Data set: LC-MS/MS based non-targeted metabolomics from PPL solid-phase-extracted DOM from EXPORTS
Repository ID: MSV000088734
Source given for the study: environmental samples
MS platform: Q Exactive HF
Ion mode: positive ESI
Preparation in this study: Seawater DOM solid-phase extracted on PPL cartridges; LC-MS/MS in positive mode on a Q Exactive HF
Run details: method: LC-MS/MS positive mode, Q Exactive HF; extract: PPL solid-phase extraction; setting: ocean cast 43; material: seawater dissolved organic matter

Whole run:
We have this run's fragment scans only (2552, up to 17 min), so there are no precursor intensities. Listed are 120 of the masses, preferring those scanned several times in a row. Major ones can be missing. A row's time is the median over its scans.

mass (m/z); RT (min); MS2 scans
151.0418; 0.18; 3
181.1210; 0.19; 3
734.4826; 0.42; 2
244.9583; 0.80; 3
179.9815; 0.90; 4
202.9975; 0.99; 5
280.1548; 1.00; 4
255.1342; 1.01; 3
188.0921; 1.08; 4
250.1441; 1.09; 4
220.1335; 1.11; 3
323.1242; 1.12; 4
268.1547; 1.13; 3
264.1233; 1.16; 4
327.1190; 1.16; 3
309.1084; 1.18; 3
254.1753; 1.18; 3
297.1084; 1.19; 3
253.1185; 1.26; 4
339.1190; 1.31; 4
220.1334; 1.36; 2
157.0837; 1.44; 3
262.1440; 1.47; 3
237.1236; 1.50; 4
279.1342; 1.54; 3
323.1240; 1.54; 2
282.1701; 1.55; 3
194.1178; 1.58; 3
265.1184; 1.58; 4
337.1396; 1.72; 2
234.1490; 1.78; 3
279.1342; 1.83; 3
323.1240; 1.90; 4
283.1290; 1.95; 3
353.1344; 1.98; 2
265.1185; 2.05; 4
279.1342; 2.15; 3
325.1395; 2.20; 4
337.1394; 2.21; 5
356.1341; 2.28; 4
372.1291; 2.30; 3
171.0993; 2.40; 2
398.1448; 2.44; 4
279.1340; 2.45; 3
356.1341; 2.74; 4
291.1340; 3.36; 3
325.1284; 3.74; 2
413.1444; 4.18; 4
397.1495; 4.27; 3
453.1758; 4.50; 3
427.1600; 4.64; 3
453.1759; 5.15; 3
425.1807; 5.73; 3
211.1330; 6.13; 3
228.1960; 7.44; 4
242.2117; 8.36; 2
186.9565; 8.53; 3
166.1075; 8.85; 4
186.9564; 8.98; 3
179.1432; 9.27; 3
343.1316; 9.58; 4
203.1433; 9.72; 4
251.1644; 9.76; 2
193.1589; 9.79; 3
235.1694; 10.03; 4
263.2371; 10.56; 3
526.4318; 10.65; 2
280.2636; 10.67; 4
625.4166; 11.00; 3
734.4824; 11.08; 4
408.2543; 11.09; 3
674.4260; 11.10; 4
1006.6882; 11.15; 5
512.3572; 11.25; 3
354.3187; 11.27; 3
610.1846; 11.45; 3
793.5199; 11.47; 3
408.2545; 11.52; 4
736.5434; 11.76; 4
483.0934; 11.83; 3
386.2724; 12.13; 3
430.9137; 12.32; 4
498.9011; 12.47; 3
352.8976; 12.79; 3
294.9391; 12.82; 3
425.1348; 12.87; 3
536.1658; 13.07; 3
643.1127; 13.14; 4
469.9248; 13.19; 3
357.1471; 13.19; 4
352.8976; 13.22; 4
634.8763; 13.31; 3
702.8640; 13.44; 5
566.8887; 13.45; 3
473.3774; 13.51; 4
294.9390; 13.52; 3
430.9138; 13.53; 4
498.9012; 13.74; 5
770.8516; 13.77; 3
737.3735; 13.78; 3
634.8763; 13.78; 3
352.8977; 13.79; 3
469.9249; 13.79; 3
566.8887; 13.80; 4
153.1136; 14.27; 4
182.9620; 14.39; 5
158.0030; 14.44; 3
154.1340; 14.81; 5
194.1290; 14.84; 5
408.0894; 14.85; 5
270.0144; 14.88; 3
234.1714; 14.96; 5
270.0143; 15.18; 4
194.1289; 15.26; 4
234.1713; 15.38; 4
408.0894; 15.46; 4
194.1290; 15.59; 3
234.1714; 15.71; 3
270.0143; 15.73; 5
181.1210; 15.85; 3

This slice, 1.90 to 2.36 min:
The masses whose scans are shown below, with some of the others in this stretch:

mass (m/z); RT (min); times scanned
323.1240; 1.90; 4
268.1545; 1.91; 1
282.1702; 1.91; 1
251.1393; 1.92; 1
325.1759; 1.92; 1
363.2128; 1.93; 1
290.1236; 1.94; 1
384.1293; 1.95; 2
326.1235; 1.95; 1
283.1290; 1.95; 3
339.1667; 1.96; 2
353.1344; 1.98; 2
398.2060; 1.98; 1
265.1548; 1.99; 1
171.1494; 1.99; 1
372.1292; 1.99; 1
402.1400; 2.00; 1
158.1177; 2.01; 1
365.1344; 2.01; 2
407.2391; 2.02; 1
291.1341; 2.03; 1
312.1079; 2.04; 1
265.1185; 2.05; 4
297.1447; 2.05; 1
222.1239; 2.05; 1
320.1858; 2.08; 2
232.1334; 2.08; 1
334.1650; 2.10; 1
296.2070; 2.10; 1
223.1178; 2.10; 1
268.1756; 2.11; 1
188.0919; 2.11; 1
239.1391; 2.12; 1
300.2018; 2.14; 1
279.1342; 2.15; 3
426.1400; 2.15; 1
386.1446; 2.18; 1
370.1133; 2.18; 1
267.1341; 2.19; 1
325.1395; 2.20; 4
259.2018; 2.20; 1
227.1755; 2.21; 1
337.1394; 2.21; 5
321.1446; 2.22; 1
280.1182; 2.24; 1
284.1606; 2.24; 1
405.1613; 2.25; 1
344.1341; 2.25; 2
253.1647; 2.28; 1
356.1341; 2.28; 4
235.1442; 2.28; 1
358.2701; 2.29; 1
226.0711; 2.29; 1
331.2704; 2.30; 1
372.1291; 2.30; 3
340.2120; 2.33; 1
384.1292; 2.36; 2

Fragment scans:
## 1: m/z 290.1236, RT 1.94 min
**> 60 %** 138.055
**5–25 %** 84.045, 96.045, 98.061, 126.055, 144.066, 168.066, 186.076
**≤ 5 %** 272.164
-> The ion is C12H20NO7+. Likely class: Organooxygen compounds.
Annotated peaks: m/z 84.045 C4H6NO+; m/z 96.045 C5H6NO+; m/z 98.061 C5H8NO+; m/z 126.055 C6H8NO2+; m/z 138.055 C7H8NO2+; m/z 144.066 C6H10NO3+; m/z 168.066 C8H10NO3+; m/z 186.076 C8H12NO4+

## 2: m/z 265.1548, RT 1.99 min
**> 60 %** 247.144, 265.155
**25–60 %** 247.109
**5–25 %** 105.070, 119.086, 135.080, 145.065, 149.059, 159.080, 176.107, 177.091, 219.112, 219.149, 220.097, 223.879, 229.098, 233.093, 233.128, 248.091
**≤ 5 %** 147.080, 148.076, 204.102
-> The ion is C14H21N2O3+.
Annotated peaks: m/z 105.070 C8H9+; m/z 119.086 C9H11+; m/z 135.080 C9H11O+; m/z 145.065 C10H9O+; m/z 147.080 C10H11O+; m/z 148.076 C9H10NO+; m/z 149.059 C9H9O2+; m/z 159.080 C11H11O+; m/z 176.107 C11H14NO+ (loss of C3H7NO2); m/z 177.091 C11H13O2+ (loss of C3H8N2O); m/z 204.102 C12H14NO2+ (loss of C2H7NO); m/z 219.149 C13H19N2O+ (loss of CH2O2); m/z 220.097 C12H14NO3+ (loss of C2H7N); m/z 247.144 C14H19N2O2+ (loss of H2O); m/z 265.155 precursor

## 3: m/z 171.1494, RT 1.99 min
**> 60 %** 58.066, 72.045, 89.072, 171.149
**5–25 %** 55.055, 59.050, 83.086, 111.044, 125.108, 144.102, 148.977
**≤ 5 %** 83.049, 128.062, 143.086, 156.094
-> Ion C9H19N2O+, likely [M+H]+ of C9H18N2O; structure open.
Chance of each structure for C9H18N2O [M+H]+: 3-Cyclohexyl-1,1-dimethylurea, CN(C)C(=O)NC1CCCCC1 0.43; not listed 0.57
Annotated peaks: m/z 55.055 C4H7+; m/z 58.066 C3H8N+; m/z 59.050 C3H7O+; m/z 72.045 C3H6NO+ (loss of C6H13N); m/z 83.049 C5H7O+ (loss of C4H12N2); m/z 83.086 C6H11+ (loss of C3H8N2O); m/z 89.072 C3H9N2O+ (loss of C6H10); m/z 125.108 C7H13N2+ (loss of C2H6O); m/z 171.149 precursor

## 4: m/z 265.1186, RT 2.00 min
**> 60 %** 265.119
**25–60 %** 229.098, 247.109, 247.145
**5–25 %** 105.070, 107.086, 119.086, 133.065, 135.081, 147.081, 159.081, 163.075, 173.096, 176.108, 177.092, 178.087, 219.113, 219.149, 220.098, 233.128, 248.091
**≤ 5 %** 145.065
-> The ion is C13H17N2O4+.
Annotated peaks: m/z 105.070 C8H9+; m/z 107.086 C8H11+; m/z 119.086 C9H11+; m/z 133.065 C9H9O+; m/z 135.081 C9H11O+; m/z 145.065 C10H9O+; m/z 147.081 C10H11O+; m/z 159.081 C11H11O+; m/z 163.075 C10H11O2+; m/z 176.108 C11H14NO+ (loss of C2H3NO3); m/z 177.092 C11H13O2+ (loss of C2H4N2O2); m/z 178.087 C10H12NO2+ (loss of C3H5NO2); m/z 219.113 C12H15N2O2+ (loss of CH2O2); m/z 220.098 C12H14NO3+ (loss of CH3NO); m/z 229.098 C13H13N2O2+ (loss of 2 H2O); m/z 247.109 C13H15N2O3+ (loss of H2O); m/z 265.119 precursor

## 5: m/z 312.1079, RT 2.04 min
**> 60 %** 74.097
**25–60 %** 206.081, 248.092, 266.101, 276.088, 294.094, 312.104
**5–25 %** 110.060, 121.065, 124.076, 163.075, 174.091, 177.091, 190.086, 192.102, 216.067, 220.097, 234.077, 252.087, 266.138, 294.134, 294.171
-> The ion is C14H18NO7+.
Annotated peaks: m/z 74.097 C4H12N+; m/z 110.060 C6H8NO+; m/z 121.065 C8H9O+; m/z 124.076 C7H10NO+; m/z 163.075 C10H11O2+; m/z 177.091 C11H13O2+; m/z 190.086 C11H12NO2+; m/z 216.067 C12H10NO3+; m/z 220.097 C12H14NO3+ (loss of C2H4O4); m/z 234.077 C12H12NO4+ (loss of C2H6O3); m/z 248.092 C13H14NO4+ (loss of CH2O2 + H2O); m/z 252.087 C12H14NO5+ (loss of C2H4O2); m/z 276.088 C14H14NO5+ (loss of 2 H2O)

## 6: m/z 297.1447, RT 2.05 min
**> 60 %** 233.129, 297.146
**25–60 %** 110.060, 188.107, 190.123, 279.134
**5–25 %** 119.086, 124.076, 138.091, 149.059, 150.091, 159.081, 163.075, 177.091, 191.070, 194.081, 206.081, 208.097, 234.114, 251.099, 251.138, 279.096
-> The ion is C14H21N2O5+.
Annotated peaks: m/z 110.060 C6H8NO+; m/z 119.086 C9H11+; m/z 124.076 C7H10NO+; m/z 138.091 C8H12NO+; m/z 150.091 C9H12NO+; m/z 159.081 C11H11O+; m/z 163.075 C10H11O2+; m/z 177.091 C11H13O2+; m/z 188.107 C12H14NO+; m/z 190.123 C12H16NO+; m/z 194.081 C10H12NO3+; m/z 206.081 C11H12NO3+ (loss of C3H9NO2); m/z 208.097 C11H14NO3+ (loss of C3H7NO2); m/z 233.129 C13H17N2O2+ (loss of CH2O2 + H2O); m/z 234.114 C13H16NO3+ (loss of CH5NO2); m/z 297.146 precursor

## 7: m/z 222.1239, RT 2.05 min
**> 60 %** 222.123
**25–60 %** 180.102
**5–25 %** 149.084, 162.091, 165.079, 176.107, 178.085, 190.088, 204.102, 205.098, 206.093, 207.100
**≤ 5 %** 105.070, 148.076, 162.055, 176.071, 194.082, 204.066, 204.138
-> Ion C11H16N3O2+, likely [M+H]+ of C11H15N3O2; structure open.
Chance of each structure for C11H15N3O2 [M+H]+: 7,8-dimethoxy-4,5-dihydro-1H-1,3-benzodiazepin-2-amine, COc1cc2c(cc1OC)NC(N)=NCC2 0.43; 5-(3,4-dimethoxyphenyl)-4,5-dihydro-1H-imidazol-2-amine, COc1ccc(C2CN=C(N)N2)cc1OC 0.12; 6,7-dimethoxy-N-methyl-3,4-dihydro-1H-quinazolin-2-imine, CN=C1NCc2cc(OC)c(OC)cc2N1 0.03; not listed 0.42
Annotated peaks: m/z 105.070 C8H9+; m/z 148.076 C9H10NO+ (loss of C2H6N2O); m/z 149.084 C9H11NO+•; m/z 162.055 C9H8NO2+ (loss of C2H8N2); m/z 165.079 C9H11NO2+•; m/z 176.071 C10H10NO2+ (loss of CH6N2); m/z 180.102 C10H14NO2+ (loss of CH2N2); m/z 205.098 C11H13N2O2+ (loss of NH3); m/z 206.093 C10H12N3O2+ (loss of CH4); m/z 207.100 C10H13N3O2+•; m/z 222.123 precursor

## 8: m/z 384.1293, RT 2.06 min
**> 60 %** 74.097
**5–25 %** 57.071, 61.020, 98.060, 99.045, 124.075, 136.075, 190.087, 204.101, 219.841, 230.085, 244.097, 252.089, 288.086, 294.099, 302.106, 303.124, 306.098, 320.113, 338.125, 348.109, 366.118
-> Best ion formula, uncertain: C17H22NO9+.
Annotated peaks: m/z 57.071 C4H9+; m/z 74.097 C4H12N+; m/z 98.060 C5H8NO+; m/z 99.045 C5H7O2+; m/z 124.075 C7H10NO+; m/z 136.075 C8H10NO+; m/z 190.087 C11H12NO2+; m/z 244.097 C14H14NO3+; m/z 306.098 C15H16NO6+ (loss of C2H6O3); m/z 320.113 C16H18NO6+ (loss of CH2O2 + H2O); m/z 338.125 C16H20NO7+ (loss of CH2O2); m/z 348.109 C17H18NO7+ (loss of 2 H2O)

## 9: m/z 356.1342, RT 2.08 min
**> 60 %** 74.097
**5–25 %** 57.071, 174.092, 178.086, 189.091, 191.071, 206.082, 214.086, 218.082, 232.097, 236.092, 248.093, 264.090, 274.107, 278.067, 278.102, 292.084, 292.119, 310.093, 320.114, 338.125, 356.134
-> Ion C16H22NO8+, likely [M+H]+ of C16H21NO8; structure open.
Chance of each structure for C16H21NO8 [M+H]+: O=Cc1c2c(cn1CCCC(=O)O)C1OC(CO)(C2)OC1C(O)CO 0.11; COc1cc(OC)cc(C2=NOC3(C2)OC(CO)C(O)C(O)C3O)c1 0.03; not listed 0.86
Annotated peaks: m/z 57.071 C4H9+; m/z 74.097 C4H12N+; m/z 174.092 C11H12NO+; m/z 178.086 C10H12NO2+; m/z 189.091 C12H13O2+; m/z 191.071 C11H11O3+; m/z 206.082 C11H12NO3+; m/z 218.082 C12H12NO3+; m/z 232.097 C13H14NO3+; m/z 236.092 C12H14NO4+; m/z 248.093 C13H14NO4+; m/z 278.067 C13H12NO6+; m/z 292.119 C15H18NO5+ (loss of CH2O2 + H2O); m/z 310.093 C14H16NO7+ (loss of C2H6O); m/z 320.114 C16H18NO6+ (loss of 2 H2O); m/z 338.125 C16H20NO7+ (loss of H2O); m/z 356.134 precursor

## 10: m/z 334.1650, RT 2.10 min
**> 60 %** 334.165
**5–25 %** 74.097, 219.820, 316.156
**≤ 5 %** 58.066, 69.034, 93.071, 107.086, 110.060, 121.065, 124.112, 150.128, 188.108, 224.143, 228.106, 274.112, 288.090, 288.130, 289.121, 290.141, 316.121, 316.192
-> The ion is C18H24NO5+.
Annotated peaks: m/z 58.066 C3H8N+; m/z 69.034 C4H5O+; m/z 74.097 C4H12N+; m/z 93.071 C7H9+; m/z 107.086 C8H11+; m/z 110.060 C6H8NO+; m/z 121.065 C8H9O+; m/z 124.112 C8H14N+; m/z 150.128 C10H16N+; m/z 188.108 C12H14NO+; m/z 316.156 C18H22NO4+ (loss of H2O); m/z 334.165 precursor

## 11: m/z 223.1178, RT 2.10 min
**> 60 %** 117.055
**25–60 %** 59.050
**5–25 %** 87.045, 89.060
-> Ion C9H19O6+, likely [M+H]+ of C9H18O6; structure open.
Chance of each structure for C9H18O6 [M+H]+: methyl 2-[2-[2-(2-hydroxyethoxy)ethoxy]ethoxy]acetate, COC(=O)COCCOCCOCCO 0.22; 2-[2-(2-hydroxyethoxy)ethoxy]ethyl 2-methoxyacetate, COCC(=O)OCCOCCOCCO 0.12; not listed 0.66
Annotated peaks: m/z 59.050 C3H7O+; m/z 87.045 C4H7O2+; m/z 89.060 C4H9O2+; m/z 117.055 C5H9O3+

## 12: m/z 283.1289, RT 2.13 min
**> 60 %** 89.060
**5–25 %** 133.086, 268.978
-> The ion is C13H19N2O5+.
Annotated peaks: m/z 89.060 C4H9O2+; m/z 133.086 C6H13O3+

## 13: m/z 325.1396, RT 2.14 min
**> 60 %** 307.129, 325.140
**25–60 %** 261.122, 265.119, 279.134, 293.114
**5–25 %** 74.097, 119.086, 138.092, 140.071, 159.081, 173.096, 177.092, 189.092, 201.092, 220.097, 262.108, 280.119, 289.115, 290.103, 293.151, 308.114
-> The ion is C15H21N2O6+.
Chance of each structure for C15H17NO6 [M+NH4]+: CC1C(=O)C=C2C13CC(NC(=O)C3O)C1(O)C(=O)OCC21C 0.06; CC1C(=O)C=C2C13CC(OC(=O)C3O)C1(O)C(=O)NCC21C 0.05; not listed 0.89
Annotated peaks: m/z 74.097 C4H12N+; m/z 119.086 C9H11+; m/z 138.092 C8H12NO+; m/z 140.071 C7H10NO2+; m/z 159.081 C11H11O+; m/z 173.096 C12H13O+; m/z 177.092 C11H13O2+; m/z 189.092 C12H13O2+; m/z 201.092 C13H13O2+; m/z 220.097 C12H14NO3+; m/z 262.108 C14H16NO4+ (loss of CH5NO2); m/z 265.119 C13H17N2O4+ (loss of C2H4O2); m/z 279.134 C14H19N2O4+ (loss of CH2O2); m/z 280.119 C14H18NO5+ (loss of CH3NO); m/z 290.103 C15H16NO5+ (loss of H2O + NH3); m/z 293.114 C14H17N2O5+ (loss of CH4O); m/z 307.129 C15H19N2O5+ (loss of H2O); m/z 308.114 C15H18NO6+ (loss of NH3); m/z 325.140 precursor

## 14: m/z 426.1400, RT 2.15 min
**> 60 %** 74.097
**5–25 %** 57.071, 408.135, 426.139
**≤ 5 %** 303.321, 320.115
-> Ranked ion formulas (unconfirmed): C19H24NO10+ 0.59. If C19H24NO10+: assigned product ions: 320.115 C16H18NO6+, 57.071 C4H9+. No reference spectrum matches.

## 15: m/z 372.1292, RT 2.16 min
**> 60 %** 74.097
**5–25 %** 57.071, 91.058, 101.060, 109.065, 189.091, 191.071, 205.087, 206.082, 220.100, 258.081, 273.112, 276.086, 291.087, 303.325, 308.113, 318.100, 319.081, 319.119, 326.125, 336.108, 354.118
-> The ion is C16H22NO9+.
Annotated peaks: m/z 57.071 C4H9+; m/z 74.097 C4H12N+; m/z 101.060 C5H9O2+; m/z 109.065 C7H9O+; m/z 189.091 C12H13O2+; m/z 191.071 C11H11O3+; m/z 205.087 C12H13O3+; m/z 206.082 C11H12NO3+; m/z 291.087 C15H15O6+; m/z 326.125 C15H20NO7+ (loss of CH2O2)

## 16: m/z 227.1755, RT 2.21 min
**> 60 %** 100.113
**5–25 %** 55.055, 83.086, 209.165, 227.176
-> The ion is C12H23N2O2+.
Annotated peaks: m/z 55.055 C4H7+; m/z 83.086 C6H11+; m/z 100.113 C6H14N+; m/z 209.165 C12H21N2O+ (loss of H2O); m/z 227.176 precursor

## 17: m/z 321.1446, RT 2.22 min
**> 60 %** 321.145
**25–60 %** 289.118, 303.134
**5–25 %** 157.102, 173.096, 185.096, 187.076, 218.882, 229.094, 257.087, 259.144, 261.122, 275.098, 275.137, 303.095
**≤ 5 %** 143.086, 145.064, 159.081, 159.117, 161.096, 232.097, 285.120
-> The ion is C16H21N2O5+.

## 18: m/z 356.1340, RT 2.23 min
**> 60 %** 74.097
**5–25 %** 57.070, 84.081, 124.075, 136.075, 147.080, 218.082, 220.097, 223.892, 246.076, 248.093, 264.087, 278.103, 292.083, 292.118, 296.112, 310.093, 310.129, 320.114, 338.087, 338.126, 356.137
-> The ion is C16H22NO8+.
Annotated peaks: m/z 57.070 C4H9+; m/z 74.097 C4H12N+; m/z 84.081 C5H10N+; m/z 124.075 C7H10NO+; m/z 136.075 C8H10NO+; m/z 147.080 C10H11O+; m/z 218.082 C12H12NO3+; m/z 220.097 C12H14NO3+; m/z 246.076 C13H12NO4+; m/z 248.093 C13H14NO4+; m/z 264.087 C13H14NO5+ (loss of C3H8O3); m/z 278.103 C14H16NO5+ (loss of C2H6O3); m/z 292.083 C14H14NO6+; m/z 292.118 C15H18NO5+ (loss of CH2O2 + H2O); m/z 310.093 C14H16NO7+ (loss of C2H6O); m/z 310.129 C15H20NO6+ (loss of CH2O2); m/z 320.114 C16H18NO6+ (loss of 2 H2O); m/z 356.137 precursor

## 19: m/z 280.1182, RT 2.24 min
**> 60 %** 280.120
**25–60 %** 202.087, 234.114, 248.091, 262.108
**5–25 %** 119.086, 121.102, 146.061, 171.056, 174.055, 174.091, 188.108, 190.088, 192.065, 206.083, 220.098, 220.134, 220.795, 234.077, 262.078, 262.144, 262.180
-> The ion is C14H18NO5+.
Annotated peaks: m/z 119.086 C9H11+; m/z 121.102 C9H13+; m/z 146.061 C9H8NO+; m/z 174.055 C10H8NO2+; m/z 174.091 C11H12NO+; m/z 188.108 C12H14NO+ (loss of C2H4O4); m/z 190.088 C11H12NO2+ (loss of C3H6O3); m/z 192.065 C10H10NO3+ (loss of C4H8O2); m/z 202.087 C12H12NO2+ (loss of C2H6O3); m/z 206.083 C11H12NO3+ (loss of C3H6O2); m/z 220.098 C12H14NO3+ (loss of C2H4O2); m/z 234.077 C12H12NO4+ (loss of C2H6O); m/z 234.114 C13H16NO3+ (loss of CH2O2); m/z 262.108 C14H16NO4+ (loss of H2O); m/z 280.120 precursor

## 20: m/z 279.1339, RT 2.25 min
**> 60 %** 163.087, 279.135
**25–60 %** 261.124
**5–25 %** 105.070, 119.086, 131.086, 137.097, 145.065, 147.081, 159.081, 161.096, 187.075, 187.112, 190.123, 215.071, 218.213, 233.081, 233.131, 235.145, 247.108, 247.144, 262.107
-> Best ion formula, uncertain: C14H19N2O4+.
Annotated peaks: m/z 105.070 C8H9+; m/z 119.086 C9H11+; m/z 131.086 C10H11+; m/z 137.097 C9H13O+; m/z 145.065 C10H9O+; m/z 147.081 C10H11O+; m/z 159.081 C11H11O+; m/z 161.096 C11H13O+; m/z 163.087 C9H11N2O+; m/z 187.075 C12H11O2+ (loss of C2H8N2O2); m/z 187.112 C13H15O+ (loss of CH4N2O3); m/z 190.123 C12H16NO+ (loss of C2H3NO3); m/z 215.071 C13H11O3+; m/z 235.145 C13H19N2O2+ (loss of CO2); m/z 247.108 C13H15N2O3+ (loss of CH4O); m/z 261.124 C14H17N2O3+ (loss of H2O); m/z 262.107 C14H16NO4+ (loss of NH3); m/z 279.135 precursor

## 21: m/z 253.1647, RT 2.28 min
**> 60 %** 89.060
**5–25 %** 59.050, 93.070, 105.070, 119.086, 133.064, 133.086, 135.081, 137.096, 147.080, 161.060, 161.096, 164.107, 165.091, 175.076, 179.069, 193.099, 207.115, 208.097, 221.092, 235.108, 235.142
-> Ion C11H25O6+, likely [M+H]+ of C11H24O6; structure open.
Chance of each structure for C11H24O6 [M+H]+: CC(CO)OCCOCCOCCOCCO (in silico) 0.07; OCCCOCCOCCOCCOCCO (in silico) 0.03; not listed 0.90
Annotated peaks: m/z 59.050 C3H7O+; m/z 89.060 C4H9O2+; m/z 93.070 C7H9+; m/z 105.070 C8H9+; m/z 119.086 C9H11+; m/z 133.064 C9H9O+; m/z 133.086 C6H13O3+; m/z 135.081 C9H11O+; m/z 137.096 C9H13O+

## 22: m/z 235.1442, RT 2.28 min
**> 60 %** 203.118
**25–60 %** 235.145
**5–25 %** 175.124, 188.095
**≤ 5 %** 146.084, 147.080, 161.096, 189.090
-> The ion is C13H19N2O2+.
Annotated peaks: m/z 147.080 C10H11O+ (loss of C3H8N2O); m/z 161.096 C11H13O+ (loss of C2H6N2O); m/z 175.124 C11H15N2+ (loss of C2H4O2); m/z 203.118 C12H15N2O+ (loss of CH4O); m/z 235.145 precursor

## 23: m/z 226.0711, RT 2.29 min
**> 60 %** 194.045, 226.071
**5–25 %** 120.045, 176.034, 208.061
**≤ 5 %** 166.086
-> Ion C10H12NO5+, likely [M+H]+ of C10H11NO5; structure open.
Annotated peaks: m/z 120.045 C7H6NO+; m/z 176.034 C9H6NO3+; m/z 194.045 C9H8NO4+ (loss of CH4O); m/z 208.061 C10H10NO4+ (loss of H2O); m/z 226.071 precursor

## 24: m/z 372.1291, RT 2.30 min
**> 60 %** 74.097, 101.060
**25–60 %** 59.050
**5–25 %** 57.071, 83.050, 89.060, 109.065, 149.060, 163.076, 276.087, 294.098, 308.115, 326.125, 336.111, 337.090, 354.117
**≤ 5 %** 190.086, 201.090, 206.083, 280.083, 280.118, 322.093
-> Best ion formula, uncertain: C16H22NO9+.
Annotated peaks: m/z 57.071 C4H9+; m/z 59.050 C3H7O+; m/z 74.097 C4H12N+; m/z 83.050 C5H7O+; m/z 89.060 C4H9O2+; m/z 101.060 C5H9O2+; m/z 109.065 C7H9O+; m/z 149.060 C9H9O2+; m/z 163.076 C10H11O2+; m/z 190.086 C11H12NO2+; m/z 206.083 C11H12NO3+; m/z 276.087 C14H14NO5+; m/z 280.083 C13H14NO6+ (loss of C3H8O3); m/z 280.118 C14H18NO5+ (loss of C2H4O4); m/z 294.098 C14H16NO6+ (loss of C2H6O3); m/z 308.115 C15H18NO6+ (loss of CH2O2 + H2O); m/z 322.093 C15H16NO7+; m/z 326.125 C15H20NO7+ (loss of CH2O2)

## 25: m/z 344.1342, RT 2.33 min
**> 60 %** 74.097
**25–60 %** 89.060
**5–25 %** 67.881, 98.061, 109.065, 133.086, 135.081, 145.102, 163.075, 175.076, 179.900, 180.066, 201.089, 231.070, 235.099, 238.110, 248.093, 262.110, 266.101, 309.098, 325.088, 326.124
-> Best ion formula, uncertain: C15H22NO8+.
Annotated peaks: m/z 74.097 C4H12N+; m/z 89.060 C4H9O2+; m/z 98.061 C5H8NO+; m/z 109.065 C7H9O+; m/z 133.086 C6H13O3+; m/z 135.081 C9H11O+; m/z 145.102 C11H13+; m/z 175.076 C11H11O2+; m/z 180.066 C9H10NO3+; m/z 248.093 C13H14NO4+; m/z 309.098 C15H17O7+ (loss of H2O + NH3); m/z 326.124 C15H20NO7+ (loss of H2O)

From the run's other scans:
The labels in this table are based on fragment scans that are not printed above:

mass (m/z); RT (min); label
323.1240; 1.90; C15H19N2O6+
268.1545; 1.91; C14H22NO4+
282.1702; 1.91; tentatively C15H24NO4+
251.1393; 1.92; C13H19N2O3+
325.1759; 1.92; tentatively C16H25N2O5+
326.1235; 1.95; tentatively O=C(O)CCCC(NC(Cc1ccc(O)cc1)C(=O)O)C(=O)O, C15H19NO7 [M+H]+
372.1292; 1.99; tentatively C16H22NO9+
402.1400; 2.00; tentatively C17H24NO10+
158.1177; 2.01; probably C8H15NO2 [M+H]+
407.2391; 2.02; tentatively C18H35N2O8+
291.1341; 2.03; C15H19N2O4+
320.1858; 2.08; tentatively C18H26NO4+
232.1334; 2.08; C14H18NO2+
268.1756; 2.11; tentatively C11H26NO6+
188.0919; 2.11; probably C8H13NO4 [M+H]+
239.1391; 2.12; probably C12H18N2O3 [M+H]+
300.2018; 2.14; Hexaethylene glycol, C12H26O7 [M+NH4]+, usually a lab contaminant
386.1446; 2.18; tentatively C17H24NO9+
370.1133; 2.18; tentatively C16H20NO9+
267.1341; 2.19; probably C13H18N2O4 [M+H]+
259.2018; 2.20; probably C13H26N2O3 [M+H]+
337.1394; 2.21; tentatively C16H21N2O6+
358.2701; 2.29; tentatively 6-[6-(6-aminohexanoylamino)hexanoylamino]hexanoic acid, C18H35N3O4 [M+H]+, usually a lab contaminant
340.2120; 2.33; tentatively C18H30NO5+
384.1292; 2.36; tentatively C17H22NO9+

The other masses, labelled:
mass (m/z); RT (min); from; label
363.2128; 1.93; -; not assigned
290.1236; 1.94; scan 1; C12H20NO7+
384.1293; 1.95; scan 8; tentatively C17H22NO9+
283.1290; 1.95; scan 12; C13H19N2O5+
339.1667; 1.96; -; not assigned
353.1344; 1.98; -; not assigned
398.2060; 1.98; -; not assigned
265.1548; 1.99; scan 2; C14H21N2O3+
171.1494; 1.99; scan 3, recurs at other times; probably C9H18N2O [M+H]+ (perhaps background, or a peak's tail)
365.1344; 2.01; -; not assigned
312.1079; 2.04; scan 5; C14H18NO7+
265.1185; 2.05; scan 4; C13H17N2O4+
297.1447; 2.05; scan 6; C14H21N2O5+
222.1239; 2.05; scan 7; probably C11H15N3O2 [M+H]+
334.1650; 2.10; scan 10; C18H24NO5+
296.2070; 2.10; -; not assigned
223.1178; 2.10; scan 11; probably C9H18O6 [M+H]+, in a PEG-type series, so probably a contaminant
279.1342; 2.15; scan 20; tentatively C14H19N2O4+
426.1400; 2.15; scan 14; not assigned
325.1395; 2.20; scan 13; C15H21N2O6+
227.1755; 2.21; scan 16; C12H23N2O2+
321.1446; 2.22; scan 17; probably C16H21N2O5+
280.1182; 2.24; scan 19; C14H18NO5+
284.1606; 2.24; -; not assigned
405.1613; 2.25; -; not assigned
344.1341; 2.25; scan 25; tentatively C15H22NO8+
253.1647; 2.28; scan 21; probably C11H24O6 [M+H]+
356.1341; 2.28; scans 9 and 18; probably C16H21NO8 [M+H]+
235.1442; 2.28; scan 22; C13H19N2O2+
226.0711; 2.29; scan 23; probably C10H11NO5 [M+H]+
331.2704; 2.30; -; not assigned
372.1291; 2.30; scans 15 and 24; C16H22NO9+